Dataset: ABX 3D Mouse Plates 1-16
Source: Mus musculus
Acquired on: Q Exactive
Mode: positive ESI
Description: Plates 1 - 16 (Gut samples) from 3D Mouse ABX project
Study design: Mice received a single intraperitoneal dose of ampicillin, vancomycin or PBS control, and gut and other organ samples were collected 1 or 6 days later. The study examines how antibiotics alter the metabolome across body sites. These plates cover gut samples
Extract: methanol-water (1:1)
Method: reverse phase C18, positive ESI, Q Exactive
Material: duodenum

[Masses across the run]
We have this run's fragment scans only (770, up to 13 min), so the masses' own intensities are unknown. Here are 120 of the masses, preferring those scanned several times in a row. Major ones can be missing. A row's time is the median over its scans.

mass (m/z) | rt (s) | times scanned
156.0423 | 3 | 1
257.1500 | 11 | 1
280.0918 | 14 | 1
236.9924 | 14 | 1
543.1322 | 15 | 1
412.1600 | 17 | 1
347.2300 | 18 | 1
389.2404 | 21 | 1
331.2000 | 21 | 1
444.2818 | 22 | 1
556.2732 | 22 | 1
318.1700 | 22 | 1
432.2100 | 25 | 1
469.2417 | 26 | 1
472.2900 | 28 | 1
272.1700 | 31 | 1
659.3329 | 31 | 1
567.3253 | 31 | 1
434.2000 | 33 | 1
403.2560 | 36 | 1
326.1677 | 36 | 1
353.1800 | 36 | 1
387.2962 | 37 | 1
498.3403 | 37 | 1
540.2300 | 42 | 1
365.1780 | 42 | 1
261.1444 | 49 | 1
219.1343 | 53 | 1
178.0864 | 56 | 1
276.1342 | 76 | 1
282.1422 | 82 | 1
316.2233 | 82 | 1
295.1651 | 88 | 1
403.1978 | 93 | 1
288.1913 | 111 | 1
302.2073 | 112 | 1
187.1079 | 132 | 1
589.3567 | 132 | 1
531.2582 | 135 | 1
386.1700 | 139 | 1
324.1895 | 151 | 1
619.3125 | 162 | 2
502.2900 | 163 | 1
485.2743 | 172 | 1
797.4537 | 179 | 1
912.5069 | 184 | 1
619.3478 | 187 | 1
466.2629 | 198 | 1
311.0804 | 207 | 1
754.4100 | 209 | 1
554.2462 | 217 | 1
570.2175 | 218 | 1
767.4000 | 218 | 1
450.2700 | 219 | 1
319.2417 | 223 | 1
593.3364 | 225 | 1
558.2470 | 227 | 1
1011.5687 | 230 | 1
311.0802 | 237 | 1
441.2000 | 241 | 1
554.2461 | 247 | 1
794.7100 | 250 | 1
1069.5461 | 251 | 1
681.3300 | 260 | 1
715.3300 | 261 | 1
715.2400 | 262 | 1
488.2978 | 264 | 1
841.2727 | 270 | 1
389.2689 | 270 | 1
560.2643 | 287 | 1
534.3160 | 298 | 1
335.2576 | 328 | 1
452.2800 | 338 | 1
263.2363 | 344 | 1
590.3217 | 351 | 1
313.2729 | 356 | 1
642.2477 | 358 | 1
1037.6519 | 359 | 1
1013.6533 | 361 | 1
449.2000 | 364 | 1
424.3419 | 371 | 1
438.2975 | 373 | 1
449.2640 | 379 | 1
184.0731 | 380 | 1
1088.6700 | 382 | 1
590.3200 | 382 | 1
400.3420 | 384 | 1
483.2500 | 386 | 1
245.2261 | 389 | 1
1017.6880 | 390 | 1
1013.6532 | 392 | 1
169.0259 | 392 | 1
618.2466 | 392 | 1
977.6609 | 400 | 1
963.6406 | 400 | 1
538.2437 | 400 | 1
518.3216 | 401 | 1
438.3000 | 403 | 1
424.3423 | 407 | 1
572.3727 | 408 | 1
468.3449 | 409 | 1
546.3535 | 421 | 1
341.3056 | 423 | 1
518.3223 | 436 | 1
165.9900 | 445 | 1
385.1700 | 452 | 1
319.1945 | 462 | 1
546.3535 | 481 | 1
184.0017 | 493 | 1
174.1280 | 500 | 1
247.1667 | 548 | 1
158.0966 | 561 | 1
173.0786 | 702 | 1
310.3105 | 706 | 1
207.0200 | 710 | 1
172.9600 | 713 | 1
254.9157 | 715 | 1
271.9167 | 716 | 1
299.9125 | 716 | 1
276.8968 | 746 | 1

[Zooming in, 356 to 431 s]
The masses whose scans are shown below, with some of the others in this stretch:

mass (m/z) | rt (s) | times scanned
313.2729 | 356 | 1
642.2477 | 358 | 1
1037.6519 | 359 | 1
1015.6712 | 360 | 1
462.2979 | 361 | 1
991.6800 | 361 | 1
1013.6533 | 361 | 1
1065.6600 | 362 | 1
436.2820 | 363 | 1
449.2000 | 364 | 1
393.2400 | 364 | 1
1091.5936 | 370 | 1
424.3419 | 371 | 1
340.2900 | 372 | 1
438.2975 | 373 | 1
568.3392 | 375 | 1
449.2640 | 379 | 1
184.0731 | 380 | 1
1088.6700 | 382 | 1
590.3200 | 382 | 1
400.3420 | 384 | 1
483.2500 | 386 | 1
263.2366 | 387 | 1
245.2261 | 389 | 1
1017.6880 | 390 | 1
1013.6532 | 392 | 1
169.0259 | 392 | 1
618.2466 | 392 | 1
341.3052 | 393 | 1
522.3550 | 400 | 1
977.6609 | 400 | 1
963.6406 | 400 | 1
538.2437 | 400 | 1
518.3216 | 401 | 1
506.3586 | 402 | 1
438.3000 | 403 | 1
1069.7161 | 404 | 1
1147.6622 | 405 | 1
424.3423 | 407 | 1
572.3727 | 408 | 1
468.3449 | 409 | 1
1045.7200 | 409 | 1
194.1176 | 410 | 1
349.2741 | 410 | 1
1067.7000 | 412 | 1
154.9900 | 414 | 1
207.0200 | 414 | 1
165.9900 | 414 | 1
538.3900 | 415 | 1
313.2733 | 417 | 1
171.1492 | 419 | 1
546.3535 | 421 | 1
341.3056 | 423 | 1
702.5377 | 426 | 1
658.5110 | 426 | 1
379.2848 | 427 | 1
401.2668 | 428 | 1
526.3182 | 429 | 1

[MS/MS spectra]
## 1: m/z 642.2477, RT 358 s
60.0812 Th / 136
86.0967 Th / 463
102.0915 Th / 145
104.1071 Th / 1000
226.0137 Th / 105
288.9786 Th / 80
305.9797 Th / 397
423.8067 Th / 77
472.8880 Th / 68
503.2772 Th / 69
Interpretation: By mass alone: 104.1071 C5H14NO+, 102.0915 C5H12NO+, 86.0967 C5H12N+, 60.0812 C3H10N+. Commonly read as 104.1071 (choline), 86.0967 (leucine or isoleucine immonium), though other structures fit. No confident formula. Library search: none.

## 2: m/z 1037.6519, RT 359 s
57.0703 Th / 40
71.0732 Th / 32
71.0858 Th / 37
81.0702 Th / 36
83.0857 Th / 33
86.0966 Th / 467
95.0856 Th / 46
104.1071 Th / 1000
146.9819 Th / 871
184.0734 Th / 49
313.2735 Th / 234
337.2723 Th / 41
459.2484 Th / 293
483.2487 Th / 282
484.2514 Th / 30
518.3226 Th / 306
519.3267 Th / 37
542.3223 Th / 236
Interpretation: Probably LPC 17:1, C25H50NO7P, as [2M+Na]+. Another ion of the same compound would help confirm this. Confidence 0.71.
Annotated peaks:
86.0966: C5H12N+
95.0856: C7H11+
104.1071: C5H14NO+
146.9819: C2H5NaO4P+
337.2723: C19H38NaO3+

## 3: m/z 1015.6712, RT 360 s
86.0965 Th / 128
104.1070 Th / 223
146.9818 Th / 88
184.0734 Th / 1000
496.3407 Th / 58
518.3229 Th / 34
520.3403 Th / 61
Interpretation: Comes out with scan 2, and the two masses fit one molecule, C25H50NO7P, as [2M+Na]+ there and [2M+H]+ here. Tentatively the lipid LPC 17:1 or its isomer PC O-17:1 (C25H50NO7P, [2M+H]+). Another ion of the same compound would help confirm this. Confidence 0.58.
Annotated peaks:
86.0965: C5H12N+
104.1070: C5H14NO+
184.0734: C5H15NO4P+

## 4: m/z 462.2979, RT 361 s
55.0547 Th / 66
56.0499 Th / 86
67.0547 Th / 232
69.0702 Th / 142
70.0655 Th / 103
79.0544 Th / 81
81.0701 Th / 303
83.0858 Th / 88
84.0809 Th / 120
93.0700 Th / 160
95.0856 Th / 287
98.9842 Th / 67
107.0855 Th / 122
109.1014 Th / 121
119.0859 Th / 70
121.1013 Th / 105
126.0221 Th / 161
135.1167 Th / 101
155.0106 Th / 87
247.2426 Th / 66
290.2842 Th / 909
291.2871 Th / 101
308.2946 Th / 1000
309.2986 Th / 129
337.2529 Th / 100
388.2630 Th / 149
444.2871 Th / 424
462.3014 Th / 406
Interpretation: Probably LPE O-18:3, C23H44NO6P, as [M+H]+. Confidence 0.85.
Annotated peaks:
55.0547: C4H7+
56.0499: C3H6N+
67.0547: C5H7+
69.0702: C5H9+
70.0655: C4H8N+
79.0544: C6H7+
81.0701: C6H9+
83.0858: C6H11+
84.0809: C5H10N+
93.0700: C7H9+
95.0856: C7H11+
98.9842: H4O4P+
107.0855: C8H11+
109.1014: C8H13+
119.0859: C9H11+
121.1013: C9H13+
135.1167: C10H15+
155.0106: C3H8O5P+
247.2426: C18H31+
290.2842: C20H36N+ loss of C3H9O6P
308.2946: C20H38NO+ loss of C3H7O5P
388.2630: C20H39NO4P+ loss of C3H6O2
444.2871: C23H43NO5P+ loss of H2O
462.3014: precursor

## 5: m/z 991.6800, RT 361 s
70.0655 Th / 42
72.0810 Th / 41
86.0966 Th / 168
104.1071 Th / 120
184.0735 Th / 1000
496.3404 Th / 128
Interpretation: By mass alone: 104.1071 C5H14NO+, 86.0966 C5H12N+. No confident formula. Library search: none.

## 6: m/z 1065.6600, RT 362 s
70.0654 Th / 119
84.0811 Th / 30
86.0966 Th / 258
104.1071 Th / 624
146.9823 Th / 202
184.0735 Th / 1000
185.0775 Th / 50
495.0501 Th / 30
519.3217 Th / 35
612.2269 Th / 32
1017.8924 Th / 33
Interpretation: By mass alone: 104.1071 C5H14NO+, 86.0966 C5H12N+, 70.0654 C4H8N+. Commonly read as 104.1071 (choline), though other structures fit. No confident formula. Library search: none.

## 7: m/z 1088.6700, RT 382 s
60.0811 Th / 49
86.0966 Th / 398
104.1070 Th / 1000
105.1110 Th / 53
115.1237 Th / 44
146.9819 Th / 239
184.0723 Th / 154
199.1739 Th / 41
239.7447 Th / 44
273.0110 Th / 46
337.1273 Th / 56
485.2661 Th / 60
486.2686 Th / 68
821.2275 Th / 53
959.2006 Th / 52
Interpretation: By mass alone: 104.1070 C5H14NO+, 86.0966 C5H12N+. Commonly read as 104.1070 (choline), though other structures fit. No confident formula. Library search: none.

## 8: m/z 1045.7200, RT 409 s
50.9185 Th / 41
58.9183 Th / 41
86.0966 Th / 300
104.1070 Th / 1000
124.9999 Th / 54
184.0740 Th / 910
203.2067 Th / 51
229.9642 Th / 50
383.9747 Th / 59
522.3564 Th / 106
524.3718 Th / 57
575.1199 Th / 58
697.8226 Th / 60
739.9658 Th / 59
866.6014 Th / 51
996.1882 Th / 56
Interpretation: By mass alone: 104.1070 C5H14NO+, 86.0966 C5H12N+. Commonly read as 104.1070 (choline), though other structures fit. No confident formula. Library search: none.

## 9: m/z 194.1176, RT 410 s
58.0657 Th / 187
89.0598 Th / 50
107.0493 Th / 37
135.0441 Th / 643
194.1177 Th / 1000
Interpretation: [M]+ of C11H16NO2; best candidate, uncertain: (4-carboxyphenyl)methyl-trimethylazanium, C[N+](C)(C)Cc1ccc(C(=O)O)cc1. Confidence 0.58.
Annotated peaks:
58.0657: C3H8N+ loss of C8H8O2
107.0493: C7H7O+ loss of C4H9NO
135.0441: C8H7O2+ loss of C3H9N
194.1177: precursor
Ranked candidates for C11H16NO2 [M]+:
0.58 (4-carboxyphenyl)methyl-trimethylazanium, C[N+](C)(C)Cc1ccc(C(=O)O)cc1
0.06 (3-carboxyphenyl)methyl-trimethylazanium, C[N+](C)(C)Cc1cccc(C(=O)O)c1
0.36 something else

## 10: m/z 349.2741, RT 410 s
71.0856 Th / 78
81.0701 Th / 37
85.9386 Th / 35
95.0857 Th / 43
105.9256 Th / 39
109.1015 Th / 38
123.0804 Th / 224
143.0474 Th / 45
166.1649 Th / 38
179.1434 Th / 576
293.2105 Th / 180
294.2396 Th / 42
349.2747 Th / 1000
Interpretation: Likely formula C22H36O3 ([M+H]+, ion C22H37O3+). Confidence 0.81.
Annotated peaks:
71.0856: C5H11+
81.0701: C6H9+
95.0857: C7H11+
109.1015: C8H13+
123.0804: C8H11O+
179.1434: C12H19O+ loss of C10H18O2
293.2105: C18H29O3+ loss of C4H8
349.2747: precursor
Ranked candidates for C22H36O3 [M+H]+:
0.38 12,15-Epoxy-13,14-dimethyleicosa-10,12,14-trienoic acid, CCCCCc1oc(C=CCCCCCCCCC(=O)O)c(C)c1C
0.62 something else

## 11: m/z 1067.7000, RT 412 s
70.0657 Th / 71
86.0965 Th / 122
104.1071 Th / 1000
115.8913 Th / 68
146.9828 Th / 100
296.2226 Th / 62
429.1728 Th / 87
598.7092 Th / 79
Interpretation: Tentatively the lipid LPE 22:2 (C27H52NO7P, [2M+H]+). Another ion of the same compound would help confirm this. Confidence 0.60.
Annotated peaks:
70.0657: C4H8N+
86.0965: C5H12N+
104.1071: C5H14NO+
296.2226: C17H30NO3+

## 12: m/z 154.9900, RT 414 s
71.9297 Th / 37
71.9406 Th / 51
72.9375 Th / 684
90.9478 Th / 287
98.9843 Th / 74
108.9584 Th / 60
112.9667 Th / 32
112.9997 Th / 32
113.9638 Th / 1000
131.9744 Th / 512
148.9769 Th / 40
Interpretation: Reads as inorganic or metal-containing ion. Confidence 0.80.

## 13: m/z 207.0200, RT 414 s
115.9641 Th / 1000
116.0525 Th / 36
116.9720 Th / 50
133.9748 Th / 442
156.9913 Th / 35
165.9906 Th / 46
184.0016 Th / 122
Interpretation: Reads as inorganic or metal-containing ion. This scan alone may not settle the call. Confidence 0.78.

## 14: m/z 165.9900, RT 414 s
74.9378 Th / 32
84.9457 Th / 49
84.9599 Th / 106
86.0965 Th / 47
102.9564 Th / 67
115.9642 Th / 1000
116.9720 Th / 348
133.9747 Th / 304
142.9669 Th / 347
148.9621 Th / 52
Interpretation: Reads as inorganic or metal-containing ion. Confidence 0.80.

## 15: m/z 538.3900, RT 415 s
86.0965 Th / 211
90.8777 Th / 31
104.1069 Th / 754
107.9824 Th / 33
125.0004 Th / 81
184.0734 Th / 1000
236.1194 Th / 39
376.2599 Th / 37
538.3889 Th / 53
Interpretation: Tentatively the lipid LPC 19:0 (C27H56NO7P, [M+H]+). Confidence 0.56.
Annotated peaks:
86.0965: C5H12N+
104.1069: C5H14NO+
125.0004: C2H6O4P+
184.0734: C5H15NO4P+
538.3889: precursor

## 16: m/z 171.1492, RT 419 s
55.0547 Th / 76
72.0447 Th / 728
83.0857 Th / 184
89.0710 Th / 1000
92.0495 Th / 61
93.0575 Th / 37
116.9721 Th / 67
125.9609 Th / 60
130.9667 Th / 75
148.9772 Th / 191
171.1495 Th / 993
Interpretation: [M+H]+ of C9H18N2O; best candidate, uncertain: 3-Cyclohexyl-1,1-dimethylurea, CN(C)C(=O)NC1CCCCC1. Confidence 0.58.
Annotated peaks:
55.0547: C4H7+ loss of C5H12N2O
72.0447: C3H6NO+ loss of C6H13N
83.0857: C6H11+ loss of C3H8N2O
89.0710: C3H9N2O+ loss of C6H10
92.0495: C6H6N+
171.1495: precursor
Ranked candidates for C9H18N2O [M+H]+:
0.58 3-Cyclohexyl-1,1-dimethylurea, CN(C)C(=O)NC1CCCCC1
0.42 something else

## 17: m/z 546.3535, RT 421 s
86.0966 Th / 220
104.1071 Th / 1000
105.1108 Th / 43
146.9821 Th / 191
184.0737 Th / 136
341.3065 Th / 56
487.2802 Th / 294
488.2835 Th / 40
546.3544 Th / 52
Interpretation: Likely formula C26H54NO7P ([M+Na]+, ion C26H54NNaO7P+). Confidence 0.98. Likely class: Glycerophospholipids.
Annotated peaks:
86.0966: C5H12N+
104.1071: C5H14NO+
146.9821: C2H5NaO4P+
341.3065: C21H41O3+
487.2802: C23H45NaO7P+ loss of C3H9N
546.3544: precursor

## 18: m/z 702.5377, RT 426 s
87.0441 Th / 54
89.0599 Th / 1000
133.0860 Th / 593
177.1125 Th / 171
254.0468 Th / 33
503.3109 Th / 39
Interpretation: Tentative composition C35H76NO12+. Confidence 0.58.
Annotated peaks:
87.0441: C4H7O2+
89.0599: C4H9O2+
133.0860: C6H13O3+
177.1125: C8H17O4+
Ranked candidates for C35H72O12 [M+NH4]+:
0.41 CCCCCCCCCCCCCOCCOCCOCCOCCOCCOCCOCCOCCOCCOCCOCCO
0.59 something else

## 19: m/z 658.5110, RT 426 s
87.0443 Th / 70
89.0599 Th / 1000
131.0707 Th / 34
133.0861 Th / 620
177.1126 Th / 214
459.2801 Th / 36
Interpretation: Likely formula C33H68O11 ([M+NH4]+, ion C33H72NO11+). Confidence 0.78. Likely class: Organooxygen compounds.
Annotated peaks:
87.0443: C4H7O2+
89.0599: C4H9O2+
133.0861: C6H13O3+
177.1126: C8H17O4+
Ranked candidates for C33H68O11 [M+NH4]+:
0.23 C13-Alcohol-10-ethoxylate, CCCCCCCCCCCCCOCCOCCOCCOCCOCCOCCOCCOCCOCCOCCO
0.20 CCCCCCCCCCCC(C)OCCOCCOCCOCCOCCOCCOCCOCCOCCOCCO
0.05 CC(C)CCCCCCCCCCOCCOCCOCCOCCOCCOCCOCCOCCOCCOCCO
0.52 something else

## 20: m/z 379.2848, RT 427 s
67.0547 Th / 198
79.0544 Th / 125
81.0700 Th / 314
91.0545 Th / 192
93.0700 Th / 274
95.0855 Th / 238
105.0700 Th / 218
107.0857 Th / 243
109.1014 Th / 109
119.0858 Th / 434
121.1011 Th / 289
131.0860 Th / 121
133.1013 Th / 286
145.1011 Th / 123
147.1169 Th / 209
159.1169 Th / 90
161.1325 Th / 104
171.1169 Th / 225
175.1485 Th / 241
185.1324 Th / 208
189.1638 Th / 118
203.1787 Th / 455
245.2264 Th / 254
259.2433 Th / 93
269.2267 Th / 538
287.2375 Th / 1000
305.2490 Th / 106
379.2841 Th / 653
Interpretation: Likely formula C23H38O4 ([M+H]+, ion C23H39O4+). Confidence 0.99. Likely class: Glycerolipids.
Annotated peaks:
67.0547: C5H7+
79.0544: C6H7+
81.0700: C6H9+
91.0545: C7H7+
93.0700: C7H9+
95.0855: C7H11+
105.0700: C8H9+
107.0857: C8H11+
109.1014: C8H13+
119.0858: C9H11+
121.1011: C9H13+
131.0860: C10H11+
133.1013: C10H13+
145.1011: C11H13+
147.1169: C11H15+
159.1169: C12H15+
161.1325: C12H17+
171.1169: C13H15+
175.1485: C13H19+
185.1324: C14H17+
189.1638: C14H21+ loss of C9H18O4
203.1787: C15H23+ loss of C8H16O4
245.2264: C18H29+ loss of C5H10O4
259.2433: C19H31+ loss of C4H8O4
269.2267: C20H29+
287.2375: C20H31O+ loss of C3H8O3
305.2490: C20H33O2+ loss of C3H6O2
379.2841: precursor

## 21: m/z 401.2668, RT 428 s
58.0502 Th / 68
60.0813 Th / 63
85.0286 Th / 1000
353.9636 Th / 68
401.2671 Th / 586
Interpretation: Appears at about the same time as scan 20, and together they fit one molecule, C23H38O4, as [M+H]+ there and [M+Na]+ here. Tentatively the lipid MG 20:4 (C23H38O4, [M+Na]+). Another ion of the same compound would help confirm this. Confidence 0.89.
Annotated peaks:
85.0286: C4H5O2+
401.2671: precursor

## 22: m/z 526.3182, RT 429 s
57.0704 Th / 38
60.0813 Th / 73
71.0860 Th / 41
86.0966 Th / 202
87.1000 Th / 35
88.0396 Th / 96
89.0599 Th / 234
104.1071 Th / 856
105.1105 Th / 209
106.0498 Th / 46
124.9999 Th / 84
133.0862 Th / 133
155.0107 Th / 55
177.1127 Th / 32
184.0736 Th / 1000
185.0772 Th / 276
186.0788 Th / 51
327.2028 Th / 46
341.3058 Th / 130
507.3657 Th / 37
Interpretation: By mass alone: 133.0862 C6H13O3+, 104.1071 C5H14NO+, 89.0599 C4H9O2+, 88.0396 C3H6NO2+, 86.0966 C5H12N+, 60.0813 C3H10N+. Commonly read as 104.1071 (choline), 89.0599 (polyethylene glycol unit), though other structures fit. No confident formula. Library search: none.

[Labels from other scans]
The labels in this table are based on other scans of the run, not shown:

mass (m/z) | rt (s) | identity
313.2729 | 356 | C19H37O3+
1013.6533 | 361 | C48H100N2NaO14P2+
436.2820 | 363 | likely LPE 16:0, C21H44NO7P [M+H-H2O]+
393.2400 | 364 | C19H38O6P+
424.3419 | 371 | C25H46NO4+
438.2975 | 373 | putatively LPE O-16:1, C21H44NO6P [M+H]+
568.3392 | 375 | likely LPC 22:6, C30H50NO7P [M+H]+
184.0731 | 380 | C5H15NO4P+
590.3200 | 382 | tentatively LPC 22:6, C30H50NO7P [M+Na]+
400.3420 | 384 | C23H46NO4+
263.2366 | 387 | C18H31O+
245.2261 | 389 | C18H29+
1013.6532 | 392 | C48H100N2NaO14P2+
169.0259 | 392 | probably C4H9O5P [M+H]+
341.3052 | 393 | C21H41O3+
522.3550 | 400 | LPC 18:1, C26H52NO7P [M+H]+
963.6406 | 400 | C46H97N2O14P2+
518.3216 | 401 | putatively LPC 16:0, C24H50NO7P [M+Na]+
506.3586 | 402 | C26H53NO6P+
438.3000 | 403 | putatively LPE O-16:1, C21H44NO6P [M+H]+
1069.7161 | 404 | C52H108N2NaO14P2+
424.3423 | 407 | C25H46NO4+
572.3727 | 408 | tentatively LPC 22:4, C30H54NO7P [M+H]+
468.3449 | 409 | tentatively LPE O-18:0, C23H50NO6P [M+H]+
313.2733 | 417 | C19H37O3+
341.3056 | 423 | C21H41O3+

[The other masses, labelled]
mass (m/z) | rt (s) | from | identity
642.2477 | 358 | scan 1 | not assigned
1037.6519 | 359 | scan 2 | likely LPC 17:1, C25H50NO7P [2M+Na]+
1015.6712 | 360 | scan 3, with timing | probably [2M+H]+ of the molecule that gives 1037.6519 (likely LPC 17:1)
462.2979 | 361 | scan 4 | likely LPE O-18:3, C23H44NO6P [M+H]+
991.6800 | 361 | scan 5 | not assigned
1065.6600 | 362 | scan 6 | not assigned
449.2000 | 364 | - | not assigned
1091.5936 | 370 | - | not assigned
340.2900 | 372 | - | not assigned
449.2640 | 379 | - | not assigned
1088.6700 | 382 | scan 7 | not assigned
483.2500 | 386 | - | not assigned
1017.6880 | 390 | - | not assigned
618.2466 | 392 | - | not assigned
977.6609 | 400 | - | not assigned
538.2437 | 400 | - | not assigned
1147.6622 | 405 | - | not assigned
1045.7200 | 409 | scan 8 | not assigned
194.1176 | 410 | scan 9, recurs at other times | tentatively (4-carboxyphenyl)methyl-trimethylazanium, C11H16NO2 [M]+, usually a lab contaminant (perhaps background, or a peak's tail)
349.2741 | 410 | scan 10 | probably C22H36O3 [M+H]+
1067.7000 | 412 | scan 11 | tentatively LPE 22:2, C27H52NO7P [2M+H]+
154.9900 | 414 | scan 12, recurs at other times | probably an inorganic or metal-containing ion (perhaps background, or a peak's tail)
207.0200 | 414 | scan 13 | probably an inorganic or metal-containing ion
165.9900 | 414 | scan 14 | probably an inorganic or metal-containing ion
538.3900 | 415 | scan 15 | tentatively LPC 19:0, C27H56NO7P [M+H]+
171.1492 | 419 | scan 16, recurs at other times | tentatively 3-Cyclohexyl-1,1-dimethylurea, C9H18N2O [M+H]+ (perhaps background, or a peak's tail)
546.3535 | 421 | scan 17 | probably C26H54NO7P [M+Na]+
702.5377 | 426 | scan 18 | tentatively C35H76NO12+
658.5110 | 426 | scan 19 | probably C33H68O11 [M+NH4]+
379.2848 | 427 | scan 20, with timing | probably [M+H]+ of the molecule that gives 401.2668 (tentatively MG 20:4)
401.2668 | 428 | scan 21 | tentatively MG 20:4, C23H38O4 [M+Na]+
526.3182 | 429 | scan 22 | not assigned

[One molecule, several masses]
- At 359 s, 2 masses probably come from one molecule, likely LPC 17:1 (C25H50NO7P): 1037.6519 [2M+Na]+ and 1015.6712 [2M+H]+.
- At 428 s, 2 masses probably come from one molecule, tentatively MG 20:4 (C23H38O4): 401.2668 [M+Na]+ and 379.2848 [M+H]+.